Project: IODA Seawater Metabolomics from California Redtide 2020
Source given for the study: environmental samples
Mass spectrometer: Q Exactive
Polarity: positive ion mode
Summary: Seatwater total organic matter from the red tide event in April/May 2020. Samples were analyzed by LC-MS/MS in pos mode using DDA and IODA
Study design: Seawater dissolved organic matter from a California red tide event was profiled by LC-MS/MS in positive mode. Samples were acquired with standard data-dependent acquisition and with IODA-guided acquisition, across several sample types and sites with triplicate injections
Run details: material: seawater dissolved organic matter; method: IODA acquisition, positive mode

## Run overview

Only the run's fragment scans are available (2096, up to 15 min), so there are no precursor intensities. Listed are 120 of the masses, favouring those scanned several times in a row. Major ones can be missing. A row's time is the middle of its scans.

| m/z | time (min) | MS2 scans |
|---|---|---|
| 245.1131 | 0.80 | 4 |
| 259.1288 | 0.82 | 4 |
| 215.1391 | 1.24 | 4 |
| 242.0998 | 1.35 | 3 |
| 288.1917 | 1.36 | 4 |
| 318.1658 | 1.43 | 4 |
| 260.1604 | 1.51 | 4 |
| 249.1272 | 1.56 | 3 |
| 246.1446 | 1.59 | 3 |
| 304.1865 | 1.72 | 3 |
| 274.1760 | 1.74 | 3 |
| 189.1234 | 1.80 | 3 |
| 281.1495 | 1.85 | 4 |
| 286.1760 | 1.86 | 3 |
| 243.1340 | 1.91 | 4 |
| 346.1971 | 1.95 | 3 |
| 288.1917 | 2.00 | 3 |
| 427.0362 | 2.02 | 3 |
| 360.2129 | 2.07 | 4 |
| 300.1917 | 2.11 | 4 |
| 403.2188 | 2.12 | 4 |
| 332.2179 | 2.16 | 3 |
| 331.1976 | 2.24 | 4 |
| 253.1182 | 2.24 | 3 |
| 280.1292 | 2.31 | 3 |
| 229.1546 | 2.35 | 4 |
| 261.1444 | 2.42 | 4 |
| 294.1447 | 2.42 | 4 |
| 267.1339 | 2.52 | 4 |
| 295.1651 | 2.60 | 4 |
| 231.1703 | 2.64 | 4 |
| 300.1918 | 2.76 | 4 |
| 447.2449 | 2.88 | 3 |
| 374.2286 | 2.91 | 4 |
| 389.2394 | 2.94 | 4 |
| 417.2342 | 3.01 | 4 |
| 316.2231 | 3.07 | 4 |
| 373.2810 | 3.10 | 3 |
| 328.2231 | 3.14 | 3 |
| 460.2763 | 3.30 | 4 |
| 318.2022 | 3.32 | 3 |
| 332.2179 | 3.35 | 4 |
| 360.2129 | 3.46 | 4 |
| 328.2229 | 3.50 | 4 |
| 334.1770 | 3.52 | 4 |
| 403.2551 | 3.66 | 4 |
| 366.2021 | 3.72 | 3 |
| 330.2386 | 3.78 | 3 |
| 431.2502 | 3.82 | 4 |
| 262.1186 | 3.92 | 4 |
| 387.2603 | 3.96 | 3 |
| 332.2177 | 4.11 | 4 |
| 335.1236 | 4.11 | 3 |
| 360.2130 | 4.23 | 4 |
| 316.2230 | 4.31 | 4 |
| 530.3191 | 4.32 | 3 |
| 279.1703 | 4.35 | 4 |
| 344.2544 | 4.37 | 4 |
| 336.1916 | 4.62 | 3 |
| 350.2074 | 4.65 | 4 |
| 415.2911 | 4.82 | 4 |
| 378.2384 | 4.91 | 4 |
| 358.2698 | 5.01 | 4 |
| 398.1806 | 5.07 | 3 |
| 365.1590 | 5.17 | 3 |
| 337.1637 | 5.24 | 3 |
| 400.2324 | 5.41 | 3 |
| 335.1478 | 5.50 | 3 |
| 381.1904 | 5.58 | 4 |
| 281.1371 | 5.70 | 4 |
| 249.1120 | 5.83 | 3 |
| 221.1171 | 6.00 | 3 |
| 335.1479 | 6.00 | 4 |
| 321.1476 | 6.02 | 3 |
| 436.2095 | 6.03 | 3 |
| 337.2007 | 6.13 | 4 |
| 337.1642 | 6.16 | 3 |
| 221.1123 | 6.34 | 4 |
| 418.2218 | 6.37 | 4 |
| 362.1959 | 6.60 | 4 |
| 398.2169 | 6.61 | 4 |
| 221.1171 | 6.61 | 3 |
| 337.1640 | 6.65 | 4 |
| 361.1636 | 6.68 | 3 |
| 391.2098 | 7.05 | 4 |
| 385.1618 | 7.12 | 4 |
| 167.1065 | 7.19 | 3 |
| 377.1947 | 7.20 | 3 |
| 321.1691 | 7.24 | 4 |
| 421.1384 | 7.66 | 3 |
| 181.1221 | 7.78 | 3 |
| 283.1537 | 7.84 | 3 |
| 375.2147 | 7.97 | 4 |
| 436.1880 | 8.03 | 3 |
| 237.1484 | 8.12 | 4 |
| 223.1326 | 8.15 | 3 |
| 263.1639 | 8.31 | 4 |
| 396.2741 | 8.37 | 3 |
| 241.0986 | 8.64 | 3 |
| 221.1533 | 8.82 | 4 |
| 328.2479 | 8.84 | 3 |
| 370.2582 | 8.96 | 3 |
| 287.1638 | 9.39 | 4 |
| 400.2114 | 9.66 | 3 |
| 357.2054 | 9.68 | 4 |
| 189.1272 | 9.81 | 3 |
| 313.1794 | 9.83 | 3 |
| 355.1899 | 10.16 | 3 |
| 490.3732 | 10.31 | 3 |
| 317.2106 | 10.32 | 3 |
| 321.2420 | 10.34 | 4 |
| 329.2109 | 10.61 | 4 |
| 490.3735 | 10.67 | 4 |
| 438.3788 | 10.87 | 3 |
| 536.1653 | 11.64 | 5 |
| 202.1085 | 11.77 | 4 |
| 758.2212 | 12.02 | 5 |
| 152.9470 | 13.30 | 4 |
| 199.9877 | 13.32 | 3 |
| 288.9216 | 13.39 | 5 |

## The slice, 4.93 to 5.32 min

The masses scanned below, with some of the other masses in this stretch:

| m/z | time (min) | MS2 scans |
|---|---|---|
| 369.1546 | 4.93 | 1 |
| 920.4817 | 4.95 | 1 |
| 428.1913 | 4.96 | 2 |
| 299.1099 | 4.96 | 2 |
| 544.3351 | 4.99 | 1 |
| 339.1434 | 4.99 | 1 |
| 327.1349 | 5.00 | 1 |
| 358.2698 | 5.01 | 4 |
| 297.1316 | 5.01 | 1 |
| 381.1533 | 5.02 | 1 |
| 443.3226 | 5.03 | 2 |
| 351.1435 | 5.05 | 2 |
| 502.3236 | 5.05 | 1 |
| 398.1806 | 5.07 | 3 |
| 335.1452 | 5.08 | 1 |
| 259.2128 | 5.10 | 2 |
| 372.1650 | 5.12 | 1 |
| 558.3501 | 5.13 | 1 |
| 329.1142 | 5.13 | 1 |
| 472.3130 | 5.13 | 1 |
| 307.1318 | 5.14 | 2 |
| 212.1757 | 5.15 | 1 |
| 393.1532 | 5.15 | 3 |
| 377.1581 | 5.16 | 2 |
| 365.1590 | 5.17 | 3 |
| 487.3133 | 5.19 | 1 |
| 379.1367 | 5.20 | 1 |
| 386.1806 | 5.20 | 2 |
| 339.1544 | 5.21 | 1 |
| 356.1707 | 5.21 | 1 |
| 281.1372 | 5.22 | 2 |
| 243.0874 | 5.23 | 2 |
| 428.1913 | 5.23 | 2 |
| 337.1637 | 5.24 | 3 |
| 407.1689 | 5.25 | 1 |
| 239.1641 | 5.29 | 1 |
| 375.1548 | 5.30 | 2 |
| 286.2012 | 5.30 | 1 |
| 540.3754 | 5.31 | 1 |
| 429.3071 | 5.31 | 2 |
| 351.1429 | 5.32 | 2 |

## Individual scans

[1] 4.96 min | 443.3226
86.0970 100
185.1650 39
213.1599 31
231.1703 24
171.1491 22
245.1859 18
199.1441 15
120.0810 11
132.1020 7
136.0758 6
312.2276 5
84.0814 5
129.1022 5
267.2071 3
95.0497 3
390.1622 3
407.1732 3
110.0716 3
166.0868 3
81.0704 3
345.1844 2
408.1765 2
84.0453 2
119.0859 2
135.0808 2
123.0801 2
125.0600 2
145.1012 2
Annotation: C22H43N4O5+; most likely C22H42N4O5 as [M+H]+. No structure assigned. Confidence 0.98.
Fragment ions:
312.2276 C16H30N3O3+
245.1859 C12H25N2O3+
231.1703 C11H23N2O3+
213.1599 C11H21N2O2+
199.1441 C10H19N2O2+
185.1650 C10H21N2O+
171.1491 C9H19N2O+
136.0758 C8H10NO+
132.1020 C6H14NO2+
129.1022 C6H13N2O+
120.0810 C8H10N+
86.0970 C5H12N+
84.0814 C5H10N+

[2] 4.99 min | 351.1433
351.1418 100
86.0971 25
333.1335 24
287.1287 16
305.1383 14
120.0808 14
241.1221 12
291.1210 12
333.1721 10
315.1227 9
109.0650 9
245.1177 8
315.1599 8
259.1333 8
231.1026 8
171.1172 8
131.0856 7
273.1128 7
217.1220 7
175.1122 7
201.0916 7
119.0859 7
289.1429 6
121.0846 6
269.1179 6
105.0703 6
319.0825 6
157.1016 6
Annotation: Neutral losses: H2O to 333.1335, 2 H2O to 315.1227, CH2O2 to 305.1383, CH2O2 + H2O to 287.1287. Fragments with one fitting formula: 171.1172 C13H15+, 157.1016 C12H13+, 131.0856 C10H11+, 120.0808 C8H10N+, 119.0859 C9H11+, 109.0650 C7H9O+, 105.0703 C8H9+, 86.0971 C5H12N+. Commonly read as 120.0808 (phenylalanine immonium), 86.0971 (leucine or isoleucine immonium), though other structures fit. Formula: undetermined. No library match.

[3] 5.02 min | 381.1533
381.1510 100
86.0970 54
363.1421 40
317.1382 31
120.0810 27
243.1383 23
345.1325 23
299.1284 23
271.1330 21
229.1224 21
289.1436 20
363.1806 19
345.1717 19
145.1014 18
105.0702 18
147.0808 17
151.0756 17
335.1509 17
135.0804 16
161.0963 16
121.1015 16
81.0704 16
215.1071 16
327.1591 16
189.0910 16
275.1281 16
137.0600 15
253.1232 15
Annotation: Neutral losses: H2O to 363.1421, 2 H2O to 345.1325, CH2O2 + H2O to 317.1382. Fragments with one fitting formula: 145.1014 C11H13+, 135.0804 C9H11O+, 121.1015 C9H13+, 120.0810 C8H10N+, 105.0702 C8H9+, 86.0970 C5H12N+, 81.0704 C6H9+. Commonly read as 120.0810 (phenylalanine immonium), 86.0970 (leucine or isoleucine immonium), though other structures fit. Ranked ion formulas (unconfirmed): C18H22N4NaO4+ 0.13. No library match.

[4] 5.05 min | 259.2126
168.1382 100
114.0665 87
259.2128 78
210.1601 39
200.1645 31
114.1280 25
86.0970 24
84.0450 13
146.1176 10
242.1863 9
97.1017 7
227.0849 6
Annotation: C12H27N4O2+; most likely C12H26N4O2 as [M+H]+. No structure assigned. Confidence 0.85.
Fragment ions:
259.2128 precursor
242.1863 C12H24N3O2+ (loss of NH3)
210.1601 C11H20N3O+
200.1645 C11H22NO2+ (loss of CH5N3)
168.1382 C10H18NO+ (loss of C2H9N3O)
146.1176 C7H16NO2+
114.1280 C7H16N+
114.0665 C4H8N3O+
97.1017 C7H13+
86.0970 C5H12N+
84.0450 C4H6NO+

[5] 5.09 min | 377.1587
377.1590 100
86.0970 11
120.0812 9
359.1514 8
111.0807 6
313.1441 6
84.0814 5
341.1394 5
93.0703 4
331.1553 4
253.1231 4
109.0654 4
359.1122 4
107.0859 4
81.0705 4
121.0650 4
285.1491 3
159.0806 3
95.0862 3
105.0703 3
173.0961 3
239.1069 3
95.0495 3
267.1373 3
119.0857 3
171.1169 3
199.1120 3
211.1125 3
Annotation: Neutral losses: CH2O2 + H2O to 313.1441. Fragments with one fitting formula: 171.1169 C13H15+, 121.0650 C8H9O+, 120.0812 C8H10N+, 119.0857 C9H11+, 111.0807 C7H11O+, 109.0654 C7H9O+, 107.0859 C8H11+, 105.0703 C8H9+, 95.0862 C7H11+, 95.0495 C6H7O+, 93.0703 C7H9+, 86.0970 C5H12N+, 84.0814 C5H10N+, 81.0705 C6H9+. Commonly read as 120.0812 (phenylalanine immonium), 86.0970 (leucine or isoleucine immonium), 84.0814 (lysine or pipecolate immonium), though other structures fit. Formula: undetermined. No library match.

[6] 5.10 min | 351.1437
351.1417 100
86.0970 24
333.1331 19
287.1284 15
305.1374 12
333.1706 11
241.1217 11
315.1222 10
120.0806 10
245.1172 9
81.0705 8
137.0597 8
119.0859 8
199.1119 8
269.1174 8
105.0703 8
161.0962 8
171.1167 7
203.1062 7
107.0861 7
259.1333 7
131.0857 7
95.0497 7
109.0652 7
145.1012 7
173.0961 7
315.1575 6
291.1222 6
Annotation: Neutral losses: H2O to 333.1331, 2 H2O to 315.1222, C2H4O2 to 291.1222, CH2O2 + H2O to 287.1284. Fragments with one fitting formula: 171.1167 C13H15+, 145.1012 C11H13+, 131.0857 C10H11+, 120.0806 C8H10N+, 119.0859 C9H11+, 109.0652 C7H9O+, 107.0861 C8H11+, 105.0703 C8H9+, 95.0497 C6H7O+, 86.0970 C5H12N+, 81.0705 C6H9+. Commonly read as 120.0806 (phenylalanine immonium), 86.0970 (leucine or isoleucine immonium), though other structures fit. Formula: undetermined. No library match.

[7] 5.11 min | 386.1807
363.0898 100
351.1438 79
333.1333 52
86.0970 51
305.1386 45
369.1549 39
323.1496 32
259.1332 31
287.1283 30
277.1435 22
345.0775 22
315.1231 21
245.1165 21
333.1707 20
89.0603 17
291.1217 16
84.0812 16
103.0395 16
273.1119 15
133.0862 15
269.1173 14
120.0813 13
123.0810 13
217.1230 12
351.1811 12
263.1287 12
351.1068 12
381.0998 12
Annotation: The ion is C18H28NO8+. Confidence 1.00.
Fragment ions:
369.1549 C18H25O8+ (loss of NH3)
351.1438 C18H23O7+ (loss of H2O + NH3)
333.1333 C18H21O6+ (loss of 2 H2O + NH3)
323.1496 C17H23O6+ (loss of CH5NO2)
315.1231 C18H19O5+
305.1386 C17H21O5+
291.1217 C16H19O5+
287.1283 C17H19O4+
277.1435 C16H21O4+
273.1119 C16H17O4+
269.1173 C17H17O3+
263.1287 C15H19O4+
259.1332 C16H19O3+
245.1165 C15H17O3+
217.1230 C14H17O2+
133.0862 C6H13O3+
123.0810 C8H11O+
103.0395 C4H7O3+
89.0603 C4H9O2+

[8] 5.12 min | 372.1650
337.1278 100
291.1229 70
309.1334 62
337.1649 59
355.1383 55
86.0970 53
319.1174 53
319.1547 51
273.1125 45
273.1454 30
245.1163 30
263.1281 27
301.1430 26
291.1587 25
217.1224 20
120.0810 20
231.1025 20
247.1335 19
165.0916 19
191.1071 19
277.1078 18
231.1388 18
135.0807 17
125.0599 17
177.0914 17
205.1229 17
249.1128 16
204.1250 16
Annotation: The ion is C17H26NO8+. Confidence 1.00.
Fragment ions:
355.1383 C17H23O8+ (loss of NH3)
337.1278 C17H21O7+ (loss of H2O + NH3)
319.1174 C17H19O6+ (loss of 2 H2O + NH3)
309.1334 C16H21O6+ (loss of CH5NO2)
291.1229 C16H19O5+
277.1078 C15H17O5+
273.1125 C16H17O4+
263.1281 C15H19O4+
249.1128 C14H17O4+
247.1335 C15H19O3+
231.1388 C15H19O2+
231.1025 C14H15O3+
217.1224 C14H17O2+
205.1229 C13H17O2+
191.1071 C12H15O2+
177.0914 C11H13O2+
165.0916 C10H13O2+
135.0807 C9H11O+
125.0599 C7H9O2+

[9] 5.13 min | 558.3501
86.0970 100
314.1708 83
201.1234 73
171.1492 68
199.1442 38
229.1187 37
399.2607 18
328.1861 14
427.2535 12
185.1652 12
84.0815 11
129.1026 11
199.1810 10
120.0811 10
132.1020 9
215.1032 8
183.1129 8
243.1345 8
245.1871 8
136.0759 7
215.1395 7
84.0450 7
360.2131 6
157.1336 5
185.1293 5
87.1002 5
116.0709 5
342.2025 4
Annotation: C26H48N5O8+; most likely C26H47N5O8 as [M+H]+. No structure assigned. Confidence 0.98.
Fragment ions:
399.2607 C19H35N4O5+
360.2131 C16H30N3O6+
342.2025 C16H28N3O5+
328.1861 C15H26N3O5+
314.1708 C14H24N3O5+
245.1871 C12H25N2O3+
243.1345 C11H19N2O4+
229.1187 C10H17N2O4+
215.1395 C10H19N2O3+
215.1032 C9H15N2O4+
201.1234 C9H17N2O3+
199.1810 C11H23N2O+
199.1442 C10H19N2O2+
185.1652 C10H21N2O+
185.1293 C9H17N2O2+
183.1129 C9H15N2O2+
171.1492 C9H19N2O+
157.1336 C8H17N2O+
136.0759 C8H10NO+
132.1020 C6H14NO2+
129.1026 C6H13N2O+
120.0811 C8H10N+
116.0709 C5H10NO2+
86.0970 C5H12N+
84.0815 C5H10N+
84.0450 C4H6NO+

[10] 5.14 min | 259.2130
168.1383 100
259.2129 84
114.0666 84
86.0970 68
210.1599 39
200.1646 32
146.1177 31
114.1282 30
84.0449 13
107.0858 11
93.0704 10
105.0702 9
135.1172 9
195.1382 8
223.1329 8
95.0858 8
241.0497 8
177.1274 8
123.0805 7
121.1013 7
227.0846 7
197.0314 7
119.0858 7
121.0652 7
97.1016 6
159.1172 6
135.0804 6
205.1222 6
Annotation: C12H27N4O2+; most likely C12H26N4O2 as [M+H]+. No structure assigned. Confidence 0.77.
Fragment ions:
259.2129 precursor
210.1599 C11H20N3O+
200.1646 C11H22NO2+ (loss of CH5N3)
168.1383 C10H18NO+ (loss of C2H9N3O)
146.1177 C7H16NO2+
135.1172 C10H15+
135.0804 C9H11O+
123.0805 C8H11O+
121.1013 C9H13+
121.0652 C8H9O+
119.0858 C9H11+
114.1282 C7H16N+
114.0666 C4H8N3O+
107.0858 C8H11+
105.0702 C8H9+
97.1016 C7H13+
95.0858 C7H11+
93.0704 C7H9+
86.0970 C5H12N+
84.0449 C4H6NO+

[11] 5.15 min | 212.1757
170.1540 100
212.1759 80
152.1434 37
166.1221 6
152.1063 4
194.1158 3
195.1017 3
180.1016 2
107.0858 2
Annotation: C11H22N3O+; most likely C11H21N3O as [M+H]+. No structure assigned. Confidence 0.81.
Fragment ions:
212.1759 precursor
170.1540 C10H20NO+ (loss of CH2N2)
166.1221 C10H16NO+ (loss of CH6N2)
152.1434 C10H18N+ (loss of CH4N2O)

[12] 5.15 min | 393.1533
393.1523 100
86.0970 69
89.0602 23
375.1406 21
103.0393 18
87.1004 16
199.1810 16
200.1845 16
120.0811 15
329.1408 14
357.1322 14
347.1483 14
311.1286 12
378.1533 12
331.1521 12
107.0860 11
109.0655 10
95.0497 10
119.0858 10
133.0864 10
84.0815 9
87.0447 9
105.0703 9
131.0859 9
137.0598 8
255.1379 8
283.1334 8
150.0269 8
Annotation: Neutral losses: 2 H2O to 357.1322, CH2O2 to 347.1483. Fragments with one fitting formula: 133.0864 C6H13O3+, 131.0859 C10H11+, 120.0811 C8H10N+, 119.0858 C9H11+, 109.0655 C7H9O+, 107.0860 C8H11+, 105.0703 C8H9+, 103.0393 C4H7O3+, 95.0497 C6H7O+, 89.0602 C4H9O2+, 87.0447 C4H7O2+, 86.0970 C5H12N+, 84.0815 C5H10N+. Commonly read as 120.0811 (phenylalanine immonium), 89.0602 (polyethylene glycol unit), 86.0970 (leucine or isoleucine immonium), though other structures fit. Formula: undetermined. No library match.

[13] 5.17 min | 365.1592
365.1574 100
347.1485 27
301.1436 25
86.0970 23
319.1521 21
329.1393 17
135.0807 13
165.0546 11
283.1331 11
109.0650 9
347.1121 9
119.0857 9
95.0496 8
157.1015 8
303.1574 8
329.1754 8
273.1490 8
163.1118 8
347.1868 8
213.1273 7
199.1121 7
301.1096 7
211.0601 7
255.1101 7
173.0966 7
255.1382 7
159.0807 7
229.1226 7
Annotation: Neutral losses: H2O to 347.1485, 2 H2O to 329.1393, CH2O2 + H2O to 301.1436. Fragments with one fitting formula: 163.1118 C11H15O+, 157.1015 C12H13+, 135.0807 C9H11O+, 119.0857 C9H11+, 109.0650 C7H9O+, 95.0496 C6H7O+, 86.0970 C5H12N+. Commonly read as 86.0970 (leucine or isoleucine immonium), though other structures fit. Formula: undetermined. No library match.

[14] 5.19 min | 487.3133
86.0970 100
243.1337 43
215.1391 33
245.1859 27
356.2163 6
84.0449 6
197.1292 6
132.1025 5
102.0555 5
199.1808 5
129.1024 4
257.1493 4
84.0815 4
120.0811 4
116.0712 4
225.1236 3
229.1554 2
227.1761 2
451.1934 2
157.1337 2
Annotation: C23H43N4O7+; most likely C23H42N4O7 as [M+H]+. No structure assigned. Confidence 0.97.
Fragment ions:
257.1493 C12H21N2O4+
245.1859 C12H25N2O3+
243.1337 C11H19N2O4+
215.1391 C10H19N2O3+
199.1808 C11H23N2O+
197.1292 C10H17N2O2+
132.1025 C6H14NO2+
129.1024 C6H13N2O+
102.0555 C4H8NO2+
86.0970 C5H12N+
84.0449 C4H6NO+

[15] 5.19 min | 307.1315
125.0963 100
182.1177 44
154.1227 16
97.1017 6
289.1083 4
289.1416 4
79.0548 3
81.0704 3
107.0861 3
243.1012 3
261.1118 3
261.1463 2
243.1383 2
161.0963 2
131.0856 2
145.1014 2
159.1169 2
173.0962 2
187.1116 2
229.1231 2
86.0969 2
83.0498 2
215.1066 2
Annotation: C12H23N2O5S+; most likely C12H22N2O5S as [M+H]+. No structure assigned. Confidence 0.95.
Fragment ions:
182.1177 C10H16NO2+
154.1227 C9H16NO+
125.0963 C8H13O+
97.1017 C7H13+
Chance of each structure for C12H22N2O5S [M+H]+:
CCCCCC=CC(=O)NCC(=O)NCCS(=O)(=O)O (in silico) (18%)
not listed (82%)

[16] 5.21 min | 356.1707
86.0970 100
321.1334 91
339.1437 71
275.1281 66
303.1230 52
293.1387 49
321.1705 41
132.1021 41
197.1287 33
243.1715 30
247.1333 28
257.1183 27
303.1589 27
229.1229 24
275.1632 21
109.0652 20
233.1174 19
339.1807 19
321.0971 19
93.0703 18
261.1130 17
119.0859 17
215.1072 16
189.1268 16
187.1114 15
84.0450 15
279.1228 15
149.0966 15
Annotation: The ion is C17H26NO7+. Confidence 1.00.
Fragment ions:
339.1437 C17H23O7+ (loss of NH3)
321.1334 C17H21O6+ (loss of H2O + NH3)
303.1230 C17H19O5+ (loss of 2 H2O + NH3)
293.1387 C16H21O5+ (loss of CH5NO2)
279.1228 C15H19O5+ (loss of C2H7NO2)
275.1281 C16H19O4+
261.1130 C15H17O4+
257.1183 C16H17O3+
247.1333 C15H19O3+
233.1174 C14H17O3+
229.1229 C15H17O2+
215.1072 C14H15O2+
189.1268 C13H17O+
187.1114 C13H15O+
149.0966 C10H13O+
119.0859 C9H11+
109.0652 C7H9O+
93.0703 C7H9+

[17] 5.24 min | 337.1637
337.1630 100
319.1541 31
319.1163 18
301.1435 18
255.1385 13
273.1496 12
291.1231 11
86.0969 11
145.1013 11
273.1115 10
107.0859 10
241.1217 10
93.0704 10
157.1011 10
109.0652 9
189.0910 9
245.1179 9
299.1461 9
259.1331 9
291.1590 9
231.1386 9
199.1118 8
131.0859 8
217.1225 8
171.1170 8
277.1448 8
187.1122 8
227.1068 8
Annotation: Neutral losses: H2O to 319.1541, 2 H2O to 301.1435, C2H6O to 291.1231, C6H12O6 to 157.1011. Fragments with one fitting formula: 171.1170 C13H15+, 157.1011 C12H13+, 145.1013 C11H13+, 131.0859 C10H11+, 109.0652 C7H9O+, 107.0859 C8H11+, 93.0704 C7H9+, 86.0969 C5H12N+. Commonly read as 86.0969 (leucine or isoleucine immonium), though other structures fit. Formula: undetermined. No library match.

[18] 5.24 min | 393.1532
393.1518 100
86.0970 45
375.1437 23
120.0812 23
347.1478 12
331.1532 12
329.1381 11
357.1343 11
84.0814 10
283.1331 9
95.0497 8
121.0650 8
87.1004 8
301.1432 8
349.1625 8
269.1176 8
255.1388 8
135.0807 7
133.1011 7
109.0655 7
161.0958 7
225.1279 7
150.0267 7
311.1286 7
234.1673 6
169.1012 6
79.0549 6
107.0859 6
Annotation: Neutral losses: H2O to 375.1437, CH2O2 to 347.1478, CH2O2 + H2O to 329.1381. Fragments with one fitting formula: 169.1012 C13H13+, 135.0807 C9H11O+, 133.1011 C10H13+, 121.0650 C8H9O+, 120.0812 C8H10N+, 109.0655 C7H9O+, 107.0859 C8H11+, 95.0497 C6H7O+, 86.0970 C5H12N+, 84.0814 C5H10N+, 79.0549 C6H7+. Commonly read as 120.0812 (phenylalanine immonium), 86.0970 (leucine or isoleucine immonium), 84.0814 (lysine or pipecolate immonium), though other structures fit. Formula: undetermined. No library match.

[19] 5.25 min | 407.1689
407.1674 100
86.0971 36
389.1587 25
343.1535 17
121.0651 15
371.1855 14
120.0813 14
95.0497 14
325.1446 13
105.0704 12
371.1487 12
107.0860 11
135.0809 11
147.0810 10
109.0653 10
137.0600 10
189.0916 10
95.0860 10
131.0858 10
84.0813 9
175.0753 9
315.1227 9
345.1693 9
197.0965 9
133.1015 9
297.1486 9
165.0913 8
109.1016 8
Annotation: Neutral losses: H2O to 389.1587, 2 H2O to 371.1487, CH2O2 + H2O to 343.1535. Fragments with one fitting formula: 135.0809 C9H11O+, 133.1015 C10H13+, 131.0858 C10H11+, 121.0651 C8H9O+, 120.0813 C8H10N+, 109.1016 C8H13+, 109.0653 C7H9O+, 107.0860 C8H11+, 105.0704 C8H9+, 95.0860 C7H11+, 95.0497 C6H7O+, 86.0971 C5H12N+, 84.0813 C5H10N+. Commonly read as 120.0813 (phenylalanine immonium), 86.0971 (leucine or isoleucine immonium), 84.0813 (lysine or pipecolate immonium), though other structures fit. Ranked ion formulas (unconfirmed): C20H24N4NaO4+ 0.12. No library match.

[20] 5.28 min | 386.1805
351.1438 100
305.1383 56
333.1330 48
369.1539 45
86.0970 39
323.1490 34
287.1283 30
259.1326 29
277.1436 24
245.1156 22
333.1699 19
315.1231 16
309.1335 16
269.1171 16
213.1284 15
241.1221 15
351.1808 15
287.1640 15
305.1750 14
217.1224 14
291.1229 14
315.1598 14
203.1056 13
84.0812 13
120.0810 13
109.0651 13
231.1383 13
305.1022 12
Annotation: The ion is C18H28NO8+. Confidence 1.00.
Fragment ions:
369.1539 C18H25O8+ (loss of NH3)
351.1438 C18H23O7+ (loss of H2O + NH3)
333.1330 C18H21O6+ (loss of 2 H2O + NH3)
323.1490 C17H23O6+ (loss of CH5NO2)
315.1231 C18H19O5+
309.1335 C16H21O6+ (loss of C2H7NO2)
305.1383 C17H21O5+
305.1022 C16H17O6+
291.1229 C16H19O5+
287.1283 C17H19O4+
277.1436 C16H21O4+
269.1171 C17H17O3+
259.1326 C16H19O3+
241.1221 C16H17O2+
231.1383 C15H19O2+
217.1224 C14H17O2+
213.1284 C15H17O+
109.0651 C7H9O+

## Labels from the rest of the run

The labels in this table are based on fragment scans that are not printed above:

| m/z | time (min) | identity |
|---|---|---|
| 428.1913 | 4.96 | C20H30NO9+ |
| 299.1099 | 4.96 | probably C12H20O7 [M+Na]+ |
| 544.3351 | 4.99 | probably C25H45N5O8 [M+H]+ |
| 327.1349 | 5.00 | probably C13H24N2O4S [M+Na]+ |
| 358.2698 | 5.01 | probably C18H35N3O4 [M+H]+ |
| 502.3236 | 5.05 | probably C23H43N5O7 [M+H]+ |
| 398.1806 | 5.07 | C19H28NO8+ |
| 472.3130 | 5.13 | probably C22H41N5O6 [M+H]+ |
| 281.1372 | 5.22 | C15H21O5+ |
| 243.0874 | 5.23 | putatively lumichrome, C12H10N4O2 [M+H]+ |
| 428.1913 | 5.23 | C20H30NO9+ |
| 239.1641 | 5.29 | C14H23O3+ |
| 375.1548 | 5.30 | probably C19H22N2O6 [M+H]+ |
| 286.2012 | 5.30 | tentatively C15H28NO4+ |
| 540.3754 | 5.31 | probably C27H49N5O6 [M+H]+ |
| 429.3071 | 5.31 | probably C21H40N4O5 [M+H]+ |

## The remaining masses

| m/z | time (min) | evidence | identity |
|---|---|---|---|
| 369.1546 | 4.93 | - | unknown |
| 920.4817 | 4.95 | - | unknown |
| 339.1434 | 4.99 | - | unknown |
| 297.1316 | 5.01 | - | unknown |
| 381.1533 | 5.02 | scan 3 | unknown |
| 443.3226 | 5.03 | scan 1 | probably C22H42N4O5 [M+H]+ |
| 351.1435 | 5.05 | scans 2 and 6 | unknown |
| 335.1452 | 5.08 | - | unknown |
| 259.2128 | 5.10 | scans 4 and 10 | probably C12H26N4O2 [M+H]+ |
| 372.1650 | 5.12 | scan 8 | C17H26NO8+ |
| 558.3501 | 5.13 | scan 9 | probably C26H47N5O8 [M+H]+ |
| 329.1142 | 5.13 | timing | probably [M+Na]+ of the molecule that gives 307.1318 (C12H22N2O5S) |
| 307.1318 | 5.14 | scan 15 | probably C12H22N2O5S [M+H]+ |
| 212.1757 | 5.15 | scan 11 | probably C11H21N3O [M+H]+ |
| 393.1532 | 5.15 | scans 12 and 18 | unknown |
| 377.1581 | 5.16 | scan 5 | unknown |
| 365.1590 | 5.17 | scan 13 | unknown |
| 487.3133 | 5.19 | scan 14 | probably C23H42N4O7 [M+H]+ |
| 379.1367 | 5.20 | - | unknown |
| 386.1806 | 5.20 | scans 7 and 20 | C18H28NO8+ |
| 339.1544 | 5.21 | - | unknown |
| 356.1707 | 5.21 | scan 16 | C17H26NO7+ |
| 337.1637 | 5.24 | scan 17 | unknown |
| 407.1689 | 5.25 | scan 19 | unknown |
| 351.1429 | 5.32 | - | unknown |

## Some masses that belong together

- At 5.14 min, 2 masses probably come from one molecule, C12H22N2O5S: 307.1318 [M+H]+ and 329.1142 [M+Na]+.